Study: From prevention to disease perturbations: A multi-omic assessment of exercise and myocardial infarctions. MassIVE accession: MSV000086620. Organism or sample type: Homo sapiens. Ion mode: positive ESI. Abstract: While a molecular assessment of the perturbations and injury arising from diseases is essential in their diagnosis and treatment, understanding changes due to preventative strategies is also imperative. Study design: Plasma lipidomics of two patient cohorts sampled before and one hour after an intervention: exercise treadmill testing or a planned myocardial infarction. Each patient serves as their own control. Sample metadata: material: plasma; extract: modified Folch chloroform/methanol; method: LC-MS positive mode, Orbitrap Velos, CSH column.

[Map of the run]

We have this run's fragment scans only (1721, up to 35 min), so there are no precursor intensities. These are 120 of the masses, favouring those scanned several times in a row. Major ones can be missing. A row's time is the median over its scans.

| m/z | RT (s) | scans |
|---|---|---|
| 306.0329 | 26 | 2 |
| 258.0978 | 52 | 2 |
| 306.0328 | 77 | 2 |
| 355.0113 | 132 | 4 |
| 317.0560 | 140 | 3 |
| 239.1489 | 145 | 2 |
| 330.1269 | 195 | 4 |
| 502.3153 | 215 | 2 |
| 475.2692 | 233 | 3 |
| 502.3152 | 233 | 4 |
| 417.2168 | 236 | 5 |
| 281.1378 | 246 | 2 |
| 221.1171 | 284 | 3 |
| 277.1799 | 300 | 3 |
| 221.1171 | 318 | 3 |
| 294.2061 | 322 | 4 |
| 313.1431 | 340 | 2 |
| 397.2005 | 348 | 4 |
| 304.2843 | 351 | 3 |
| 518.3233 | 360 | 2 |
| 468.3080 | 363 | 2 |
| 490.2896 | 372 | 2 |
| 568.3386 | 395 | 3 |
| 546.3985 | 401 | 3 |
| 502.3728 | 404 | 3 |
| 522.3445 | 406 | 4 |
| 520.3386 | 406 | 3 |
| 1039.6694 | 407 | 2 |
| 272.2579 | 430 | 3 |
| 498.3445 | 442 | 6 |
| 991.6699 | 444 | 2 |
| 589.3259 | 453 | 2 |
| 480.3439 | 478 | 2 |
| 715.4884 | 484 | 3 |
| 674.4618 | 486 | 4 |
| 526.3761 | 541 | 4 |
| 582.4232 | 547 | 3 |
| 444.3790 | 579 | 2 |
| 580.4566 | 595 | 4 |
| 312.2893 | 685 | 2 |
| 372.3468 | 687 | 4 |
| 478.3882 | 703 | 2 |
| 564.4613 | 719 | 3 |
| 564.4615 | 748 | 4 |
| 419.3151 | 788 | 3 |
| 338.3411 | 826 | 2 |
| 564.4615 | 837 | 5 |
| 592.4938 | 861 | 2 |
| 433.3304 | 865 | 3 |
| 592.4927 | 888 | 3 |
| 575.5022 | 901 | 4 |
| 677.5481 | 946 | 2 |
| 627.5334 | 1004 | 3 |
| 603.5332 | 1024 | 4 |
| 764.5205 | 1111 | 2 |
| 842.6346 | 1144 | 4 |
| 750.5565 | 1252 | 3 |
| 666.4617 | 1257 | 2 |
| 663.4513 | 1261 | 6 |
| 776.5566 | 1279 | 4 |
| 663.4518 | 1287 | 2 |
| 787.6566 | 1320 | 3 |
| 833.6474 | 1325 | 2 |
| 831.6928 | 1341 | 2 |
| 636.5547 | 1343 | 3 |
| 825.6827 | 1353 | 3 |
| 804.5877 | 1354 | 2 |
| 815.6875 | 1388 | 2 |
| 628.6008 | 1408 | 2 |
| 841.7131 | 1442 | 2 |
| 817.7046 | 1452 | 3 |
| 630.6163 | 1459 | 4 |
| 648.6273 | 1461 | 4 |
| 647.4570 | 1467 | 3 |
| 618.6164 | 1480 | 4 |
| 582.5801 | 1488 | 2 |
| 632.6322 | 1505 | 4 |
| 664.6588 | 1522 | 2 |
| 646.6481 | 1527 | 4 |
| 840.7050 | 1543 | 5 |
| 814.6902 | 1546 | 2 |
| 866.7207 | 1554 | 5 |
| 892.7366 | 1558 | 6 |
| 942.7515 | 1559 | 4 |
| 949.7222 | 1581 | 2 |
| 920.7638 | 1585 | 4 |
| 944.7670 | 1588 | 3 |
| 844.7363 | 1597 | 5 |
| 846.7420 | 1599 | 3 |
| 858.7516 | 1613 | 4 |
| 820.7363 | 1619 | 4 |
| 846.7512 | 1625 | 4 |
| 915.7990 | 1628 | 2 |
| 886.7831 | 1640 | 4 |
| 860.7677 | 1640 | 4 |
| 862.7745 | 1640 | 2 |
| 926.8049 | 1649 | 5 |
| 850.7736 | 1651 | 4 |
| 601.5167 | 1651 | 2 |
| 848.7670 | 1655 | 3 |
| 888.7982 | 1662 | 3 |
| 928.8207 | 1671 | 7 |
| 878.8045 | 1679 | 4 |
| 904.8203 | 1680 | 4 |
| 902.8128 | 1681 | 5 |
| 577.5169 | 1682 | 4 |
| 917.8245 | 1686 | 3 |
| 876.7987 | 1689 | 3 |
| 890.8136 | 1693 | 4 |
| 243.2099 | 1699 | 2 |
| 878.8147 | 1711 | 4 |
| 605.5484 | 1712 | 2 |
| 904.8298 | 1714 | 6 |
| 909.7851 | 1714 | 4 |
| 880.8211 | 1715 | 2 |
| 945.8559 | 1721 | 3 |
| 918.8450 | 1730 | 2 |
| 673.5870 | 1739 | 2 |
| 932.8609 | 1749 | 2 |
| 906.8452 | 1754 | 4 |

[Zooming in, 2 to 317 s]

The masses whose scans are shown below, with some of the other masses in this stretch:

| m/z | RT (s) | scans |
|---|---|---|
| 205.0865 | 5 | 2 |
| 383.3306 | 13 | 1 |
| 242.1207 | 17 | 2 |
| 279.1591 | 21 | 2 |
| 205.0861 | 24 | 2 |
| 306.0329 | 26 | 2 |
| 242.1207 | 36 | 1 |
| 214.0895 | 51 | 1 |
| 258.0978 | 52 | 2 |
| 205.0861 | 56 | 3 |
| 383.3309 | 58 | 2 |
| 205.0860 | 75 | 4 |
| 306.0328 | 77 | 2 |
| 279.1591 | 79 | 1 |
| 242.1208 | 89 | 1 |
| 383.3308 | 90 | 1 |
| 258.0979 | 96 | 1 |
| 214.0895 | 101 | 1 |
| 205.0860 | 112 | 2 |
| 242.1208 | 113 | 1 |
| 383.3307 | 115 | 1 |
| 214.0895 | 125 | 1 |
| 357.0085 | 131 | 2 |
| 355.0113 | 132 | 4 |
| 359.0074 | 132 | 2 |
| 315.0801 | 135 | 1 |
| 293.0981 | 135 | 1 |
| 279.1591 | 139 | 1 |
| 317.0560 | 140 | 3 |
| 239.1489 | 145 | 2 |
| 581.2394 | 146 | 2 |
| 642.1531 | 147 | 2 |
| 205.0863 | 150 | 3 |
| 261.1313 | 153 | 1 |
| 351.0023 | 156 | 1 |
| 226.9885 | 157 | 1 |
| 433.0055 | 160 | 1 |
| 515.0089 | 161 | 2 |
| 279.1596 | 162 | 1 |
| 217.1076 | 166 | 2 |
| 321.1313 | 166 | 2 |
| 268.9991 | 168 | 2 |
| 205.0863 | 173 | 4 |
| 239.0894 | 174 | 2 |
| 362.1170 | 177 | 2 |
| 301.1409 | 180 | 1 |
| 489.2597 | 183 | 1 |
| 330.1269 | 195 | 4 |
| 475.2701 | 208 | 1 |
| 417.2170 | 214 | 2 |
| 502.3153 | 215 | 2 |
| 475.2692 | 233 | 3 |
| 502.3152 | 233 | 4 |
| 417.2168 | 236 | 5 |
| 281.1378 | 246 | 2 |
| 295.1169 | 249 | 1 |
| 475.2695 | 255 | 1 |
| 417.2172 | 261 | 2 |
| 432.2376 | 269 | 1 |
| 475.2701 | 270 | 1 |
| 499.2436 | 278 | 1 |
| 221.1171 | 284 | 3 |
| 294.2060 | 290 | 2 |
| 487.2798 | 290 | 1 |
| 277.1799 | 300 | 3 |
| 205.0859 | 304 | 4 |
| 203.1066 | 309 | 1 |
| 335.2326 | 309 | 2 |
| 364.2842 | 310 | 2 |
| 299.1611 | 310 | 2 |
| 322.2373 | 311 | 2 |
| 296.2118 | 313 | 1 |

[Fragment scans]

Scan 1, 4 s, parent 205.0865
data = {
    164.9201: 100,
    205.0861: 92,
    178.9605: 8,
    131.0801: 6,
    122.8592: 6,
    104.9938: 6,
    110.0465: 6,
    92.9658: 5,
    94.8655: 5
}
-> Tentative composition C12H13O3+. This scan alone may not settle the call.

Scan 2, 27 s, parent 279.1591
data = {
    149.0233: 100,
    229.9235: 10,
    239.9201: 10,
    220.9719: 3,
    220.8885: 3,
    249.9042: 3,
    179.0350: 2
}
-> C16H23O4+; most likely C16H22O4 as [M+H]+. No structure assigned. Class: Benzene and substituted derivatives. This scan alone may not settle the call.
Peak formulas, by exact mass:
  m/z 149.0233 C8H5O3+ (C8H18O lost)

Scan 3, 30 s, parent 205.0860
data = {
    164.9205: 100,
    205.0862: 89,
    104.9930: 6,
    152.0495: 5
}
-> Tentative composition C12H13O3+. This scan alone may not settle the call.

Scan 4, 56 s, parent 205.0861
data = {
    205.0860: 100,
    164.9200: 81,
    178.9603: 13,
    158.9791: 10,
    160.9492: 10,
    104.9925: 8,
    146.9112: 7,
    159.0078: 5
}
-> Tentative composition C12H13O3+. This scan alone may not settle the call.

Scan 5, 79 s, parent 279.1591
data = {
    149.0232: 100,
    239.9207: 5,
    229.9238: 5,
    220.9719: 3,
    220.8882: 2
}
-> Formula candidates: C16H23O4+, score 0.10. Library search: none.

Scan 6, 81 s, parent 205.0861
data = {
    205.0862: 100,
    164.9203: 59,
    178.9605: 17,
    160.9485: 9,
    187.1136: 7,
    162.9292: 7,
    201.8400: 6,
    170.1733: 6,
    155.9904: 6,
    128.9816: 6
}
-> Tentative composition C12H13O3+. This scan alone may not settle the call.

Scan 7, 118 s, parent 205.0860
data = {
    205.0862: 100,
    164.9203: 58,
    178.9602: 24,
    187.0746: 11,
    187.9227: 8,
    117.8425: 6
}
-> Tentative composition C12H13O3+. This scan alone may not settle the call.

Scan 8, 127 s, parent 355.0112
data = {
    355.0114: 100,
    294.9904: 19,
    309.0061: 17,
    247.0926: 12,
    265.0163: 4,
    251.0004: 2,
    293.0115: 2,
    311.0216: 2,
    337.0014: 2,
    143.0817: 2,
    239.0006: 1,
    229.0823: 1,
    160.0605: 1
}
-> Losses from the precursor: CH2O2 to 309.0061, C2H4O2 to 294.9904. Low-mass fragments fit 143.0817 C6H11N2O2+. No confident formula. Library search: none.

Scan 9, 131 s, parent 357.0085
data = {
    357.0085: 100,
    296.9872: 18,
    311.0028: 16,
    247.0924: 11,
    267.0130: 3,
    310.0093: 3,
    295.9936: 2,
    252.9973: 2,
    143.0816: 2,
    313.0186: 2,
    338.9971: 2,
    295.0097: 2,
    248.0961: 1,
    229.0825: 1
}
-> Losses from the precursor: CH2O2 to 311.0028, C2H4O2 to 296.9872. Low-mass fragments fit 143.0816 C6H11N2O2+. No confident formula. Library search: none.

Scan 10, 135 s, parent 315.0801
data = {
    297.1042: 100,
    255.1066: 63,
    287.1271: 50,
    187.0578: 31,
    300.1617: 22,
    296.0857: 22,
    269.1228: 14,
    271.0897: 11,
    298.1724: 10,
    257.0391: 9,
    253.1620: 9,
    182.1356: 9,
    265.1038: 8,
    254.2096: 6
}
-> The ion is C10H16N2NaO8+. Another ion of the same compound would help confirm this.

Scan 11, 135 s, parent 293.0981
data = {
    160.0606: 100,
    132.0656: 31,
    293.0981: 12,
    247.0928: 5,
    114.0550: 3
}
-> [M+H]+ of C10H16N2O8: EDTA, O=C(O)CN(CCN(CC(=O)O)CC(=O)O)CC(=O)O.
Peak formulas, by exact mass:
  m/z 132.0656 C5H10NO3+ (C5H7NO5 lost)
  m/z 160.0606 C6H10NO4+ (C4H7NO4 lost)
  m/z 247.0928 C9H15N2O6+ (CH2O2 lost)
  m/z 293.0981 C10H17N2O8+ (precursor)
Candidates for C10H16N2O8 [M+H]+, with the chance of each:
  EDTA, O=C(O)CN(CCN(CC(=O)O)CC(=O)O)CC(=O)O: 94%
  none of these: 6%

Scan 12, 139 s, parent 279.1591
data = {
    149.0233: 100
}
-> Tentative composition C16H23O4+. Class: Benzene and substituted derivatives.
Peak formulas, by exact mass:
  m/z 149.0233 C8H5O3+ (C8H18O lost)
Candidates for C16H22O4 [M+H]+, with the chance of each:
  Dibutyl phthalate, CCCCOC(=O)c1ccccc1C(=O)OCCCC: 27%
  Diisobutyl phthalate, CC(C)COC(=O)c1ccccc1C(=O)OCC(C)C: 3%
  Octyl hydrogen phthalate, CCCCCCCCOC(=O)c1ccccc1C(=O)O: 3%
  none of these: 67%

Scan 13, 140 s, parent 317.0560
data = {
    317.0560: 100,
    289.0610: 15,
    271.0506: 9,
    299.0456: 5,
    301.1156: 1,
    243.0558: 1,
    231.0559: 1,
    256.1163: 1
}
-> Losses from the precursor: H2O to 299.0456, CO to 289.0610, CH2O2 to 271.0506. Formula candidates: C16H14O5P+, score 0.15. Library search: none.

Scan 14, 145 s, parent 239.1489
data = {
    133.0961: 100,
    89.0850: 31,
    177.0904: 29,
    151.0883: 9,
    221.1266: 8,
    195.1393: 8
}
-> The ion is C10H23O6+. This scan alone may not settle the call. Much of the strong signal is not assigned to this ion.

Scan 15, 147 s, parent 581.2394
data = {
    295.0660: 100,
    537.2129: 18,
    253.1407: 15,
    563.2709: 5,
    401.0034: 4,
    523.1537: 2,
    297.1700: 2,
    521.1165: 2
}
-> Tentative composition C33H33N4O6+. Class: Tetrapyrroles and derivatives. This scan alone may not settle the call.
Peak formulas, by exact mass:
  m/z 295.0660 C11H11N4O6+
  m/z 537.2129 C31H29N4O5+ (C2H4O lost)

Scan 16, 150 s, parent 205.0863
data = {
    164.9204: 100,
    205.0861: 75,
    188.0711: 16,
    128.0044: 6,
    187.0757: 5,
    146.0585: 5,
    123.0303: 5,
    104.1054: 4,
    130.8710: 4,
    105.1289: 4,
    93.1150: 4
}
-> Reads as inorganic or metal-containing ion. This scan alone may not settle the call.

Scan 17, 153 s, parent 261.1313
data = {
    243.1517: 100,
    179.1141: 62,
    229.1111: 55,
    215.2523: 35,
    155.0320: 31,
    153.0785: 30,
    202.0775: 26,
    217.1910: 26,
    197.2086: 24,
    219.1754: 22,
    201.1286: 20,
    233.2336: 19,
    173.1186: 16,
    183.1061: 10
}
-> No confident formula. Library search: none.

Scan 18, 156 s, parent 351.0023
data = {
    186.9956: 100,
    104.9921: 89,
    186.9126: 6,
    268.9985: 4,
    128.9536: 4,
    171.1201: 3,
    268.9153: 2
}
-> Reads as salt cluster ion (C8H12O8Na5+).

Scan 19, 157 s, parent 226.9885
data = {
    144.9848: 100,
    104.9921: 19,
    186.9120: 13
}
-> Reads as inorganic or metal-containing ion.

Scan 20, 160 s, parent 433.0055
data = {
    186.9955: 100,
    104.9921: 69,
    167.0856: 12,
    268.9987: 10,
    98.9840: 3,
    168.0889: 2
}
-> Reads as salt cluster ion (C10H15O10Na6+).

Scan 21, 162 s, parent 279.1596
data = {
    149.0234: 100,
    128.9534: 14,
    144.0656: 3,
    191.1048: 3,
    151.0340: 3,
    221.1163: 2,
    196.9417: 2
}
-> Tentative composition C16H23O4+. This scan alone may not settle the call.
Peak formulas, by exact mass:
  m/z 149.0234 C8H5O3+ (C8H18O lost)
Candidates for C16H22O4 [M+H]+, with the chance of each:
  Dibutyl phthalate, CCCCOC(=O)c1ccccc1C(=O)OCCCC: 17%
  Octyl hydrogen phthalate, CCCCCCCCOC(=O)c1ccccc1C(=O)O: 3%
  Diisobutyl phthalate, CC(C)COC(=O)c1ccccc1C(=O)OCC(C)C: 3%
  none of these: 77%

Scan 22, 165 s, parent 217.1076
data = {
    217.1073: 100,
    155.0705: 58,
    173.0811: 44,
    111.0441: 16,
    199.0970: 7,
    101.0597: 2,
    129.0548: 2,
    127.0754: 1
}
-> Losses from the precursor: H2O to 199.0970. Low-mass fragments fit 155.0705 C8H11O3+, 111.0441 C6H7O2+. No confident formula. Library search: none.

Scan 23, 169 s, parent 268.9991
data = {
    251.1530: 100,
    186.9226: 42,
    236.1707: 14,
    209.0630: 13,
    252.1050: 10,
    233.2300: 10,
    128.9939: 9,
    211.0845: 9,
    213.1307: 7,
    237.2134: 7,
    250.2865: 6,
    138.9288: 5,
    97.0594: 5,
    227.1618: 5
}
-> Reads as salt cluster ion (C6H9O6Na4+). This scan alone may not settle the call.

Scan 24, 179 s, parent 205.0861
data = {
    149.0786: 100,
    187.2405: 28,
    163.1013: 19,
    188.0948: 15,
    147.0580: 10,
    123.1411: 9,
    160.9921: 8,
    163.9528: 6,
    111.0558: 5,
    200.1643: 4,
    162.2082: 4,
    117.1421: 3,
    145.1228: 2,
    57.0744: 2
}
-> Tentative composition C12H13O3+. This scan alone may not settle the call. Much of the strong signal is not assigned to this ion.

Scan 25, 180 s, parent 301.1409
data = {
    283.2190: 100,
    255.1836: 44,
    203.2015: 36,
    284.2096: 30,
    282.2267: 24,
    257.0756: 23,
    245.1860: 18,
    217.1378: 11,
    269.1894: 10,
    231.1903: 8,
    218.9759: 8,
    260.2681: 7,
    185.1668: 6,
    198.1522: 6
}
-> The ion is C16H22NaO4+. Another ion of the same compound would help confirm this.

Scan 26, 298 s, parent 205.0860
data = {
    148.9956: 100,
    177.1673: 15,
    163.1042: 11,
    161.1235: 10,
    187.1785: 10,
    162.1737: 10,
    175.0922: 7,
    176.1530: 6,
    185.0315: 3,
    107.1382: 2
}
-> Tentative composition C12H13O3+. This scan alone may not settle the call. Much of the strong signal is not assigned to this ion.

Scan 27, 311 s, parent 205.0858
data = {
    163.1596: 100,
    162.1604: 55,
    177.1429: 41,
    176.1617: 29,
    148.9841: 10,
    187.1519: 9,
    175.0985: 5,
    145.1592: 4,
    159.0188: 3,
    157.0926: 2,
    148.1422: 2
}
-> Tentative composition C12H13O3+. This scan alone may not settle the call. Much of the strong signal is not assigned to this ion.

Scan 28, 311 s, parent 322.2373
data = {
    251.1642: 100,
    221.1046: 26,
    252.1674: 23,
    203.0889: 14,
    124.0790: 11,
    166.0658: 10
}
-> Tentative composition C19H32NO3+.
Peak formulas, by exact mass:
  m/z 251.1642 C15H23O3+ (C4H9N lost)

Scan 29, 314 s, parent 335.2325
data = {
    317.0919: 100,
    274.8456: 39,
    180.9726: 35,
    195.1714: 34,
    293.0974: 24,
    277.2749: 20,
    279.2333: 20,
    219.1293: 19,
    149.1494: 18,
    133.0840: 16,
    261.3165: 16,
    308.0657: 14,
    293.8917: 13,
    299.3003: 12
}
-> Tentative composition C19H31N2O3+. This scan alone may not settle the call. Much of the strong signal is not assigned to this ion.

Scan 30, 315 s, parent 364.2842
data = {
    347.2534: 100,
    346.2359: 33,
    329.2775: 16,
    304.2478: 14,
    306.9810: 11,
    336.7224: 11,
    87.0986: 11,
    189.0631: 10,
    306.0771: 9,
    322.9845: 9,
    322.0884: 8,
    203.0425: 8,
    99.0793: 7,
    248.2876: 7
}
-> Tentative composition C22H38NO3+.

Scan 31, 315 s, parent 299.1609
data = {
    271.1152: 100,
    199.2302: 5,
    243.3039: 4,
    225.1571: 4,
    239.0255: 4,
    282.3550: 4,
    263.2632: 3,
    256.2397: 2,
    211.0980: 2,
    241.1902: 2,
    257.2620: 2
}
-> The ion is C17H24NaO3+. Another ion of the same compound would help confirm this. Much of the strong signal is not assigned to this ion.

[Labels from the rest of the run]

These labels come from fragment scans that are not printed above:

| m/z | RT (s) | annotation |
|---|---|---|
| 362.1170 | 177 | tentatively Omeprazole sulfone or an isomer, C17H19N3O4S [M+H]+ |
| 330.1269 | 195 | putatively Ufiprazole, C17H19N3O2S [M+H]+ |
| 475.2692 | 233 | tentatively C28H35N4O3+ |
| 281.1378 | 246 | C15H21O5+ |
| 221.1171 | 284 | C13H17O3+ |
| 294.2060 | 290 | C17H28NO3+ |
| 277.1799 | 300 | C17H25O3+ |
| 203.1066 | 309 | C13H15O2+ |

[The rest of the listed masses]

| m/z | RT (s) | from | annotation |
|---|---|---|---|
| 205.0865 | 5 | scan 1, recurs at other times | tentatively C12H13O3+ (perhaps background, or a peak's tail) |
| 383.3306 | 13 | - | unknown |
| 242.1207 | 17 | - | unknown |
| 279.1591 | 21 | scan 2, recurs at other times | probably C16H22O4 [M+H]+ (perhaps background, or a peak's tail) |
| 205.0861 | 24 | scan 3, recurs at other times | tentatively C12H13O3+ (perhaps background, or a peak's tail) |
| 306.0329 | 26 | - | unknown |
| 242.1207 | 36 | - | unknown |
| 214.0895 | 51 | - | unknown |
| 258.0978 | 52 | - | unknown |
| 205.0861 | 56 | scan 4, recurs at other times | tentatively C12H13O3+ (perhaps background, or a peak's tail) |
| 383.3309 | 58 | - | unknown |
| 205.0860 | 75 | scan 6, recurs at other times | tentatively C12H13O3+ (perhaps background, or a peak's tail) |
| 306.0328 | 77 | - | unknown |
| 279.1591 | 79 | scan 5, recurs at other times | unknown (perhaps background, or a peak's tail) |
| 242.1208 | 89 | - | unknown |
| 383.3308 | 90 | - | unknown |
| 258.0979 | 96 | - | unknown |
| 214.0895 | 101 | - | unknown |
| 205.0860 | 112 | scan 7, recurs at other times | tentatively C12H13O3+ (perhaps background, or a peak's tail) |
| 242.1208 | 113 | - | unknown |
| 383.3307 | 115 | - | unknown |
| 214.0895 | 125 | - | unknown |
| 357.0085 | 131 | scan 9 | unknown |
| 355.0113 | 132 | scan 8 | unknown |
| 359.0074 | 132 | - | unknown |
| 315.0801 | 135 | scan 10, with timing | probably [M+Na]+ of the molecule that gives 293.0981 (EDTA), usually a lab contaminant |
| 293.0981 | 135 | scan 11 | EDTA, C10H16N2O8 [M+H]+, usually a lab contaminant |
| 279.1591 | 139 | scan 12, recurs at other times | tentatively C16H23O4+ (perhaps background, or a peak's tail) |
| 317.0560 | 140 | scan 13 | unknown |
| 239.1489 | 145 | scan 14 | probably C10H23O6+ (the spectrum may be mixed) |
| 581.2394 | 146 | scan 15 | tentatively C33H33N4O6+ |
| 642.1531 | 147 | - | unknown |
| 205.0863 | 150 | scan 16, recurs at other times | probably an inorganic or metal-containing ion (perhaps background, or a peak's tail) |
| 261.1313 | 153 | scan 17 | unknown |
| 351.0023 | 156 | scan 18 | probably a salt cluster ion |
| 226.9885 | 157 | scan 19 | probably an inorganic or metal-containing ion |
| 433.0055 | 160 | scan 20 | probably a salt cluster ion |
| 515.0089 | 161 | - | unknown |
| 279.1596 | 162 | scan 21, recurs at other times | tentatively C16H23O4+ (perhaps background, or a peak's tail) |
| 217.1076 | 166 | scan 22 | unknown |
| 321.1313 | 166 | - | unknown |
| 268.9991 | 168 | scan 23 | probably a salt cluster ion |
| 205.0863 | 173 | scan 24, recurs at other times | tentatively C12H13O3+ (the spectrum may be mixed) (perhaps background, or a peak's tail) |
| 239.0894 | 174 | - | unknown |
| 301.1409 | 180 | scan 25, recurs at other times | probably C16H22NaO4+ (perhaps background, or a peak's tail) |
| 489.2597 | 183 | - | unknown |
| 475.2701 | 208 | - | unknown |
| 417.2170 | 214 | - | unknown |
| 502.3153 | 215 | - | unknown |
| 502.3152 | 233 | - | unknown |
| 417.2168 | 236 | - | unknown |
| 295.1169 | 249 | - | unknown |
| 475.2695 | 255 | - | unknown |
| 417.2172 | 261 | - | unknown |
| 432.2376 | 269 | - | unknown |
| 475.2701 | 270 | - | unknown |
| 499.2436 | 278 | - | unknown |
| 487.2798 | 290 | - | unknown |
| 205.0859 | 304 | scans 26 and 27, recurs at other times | tentatively C12H13O3+ (the spectrum may be mixed) (perhaps background, or a peak's tail) |
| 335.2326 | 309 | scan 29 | tentatively C19H31N2O3+ (the spectrum may be mixed) |
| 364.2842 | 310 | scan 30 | tentatively C22H38NO3+ |
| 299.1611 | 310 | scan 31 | probably C17H24NaO3+ (the spectrum may be mixed) |
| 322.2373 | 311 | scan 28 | tentatively C19H32NO3+ |
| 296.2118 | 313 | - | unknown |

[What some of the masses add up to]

- At 135 s, 2 masses probably come from one molecule, EDTA (C10H16N2O8), usually a lab contaminant: 293.0981 [M+H]+ and 315.0801 [M+Na]+.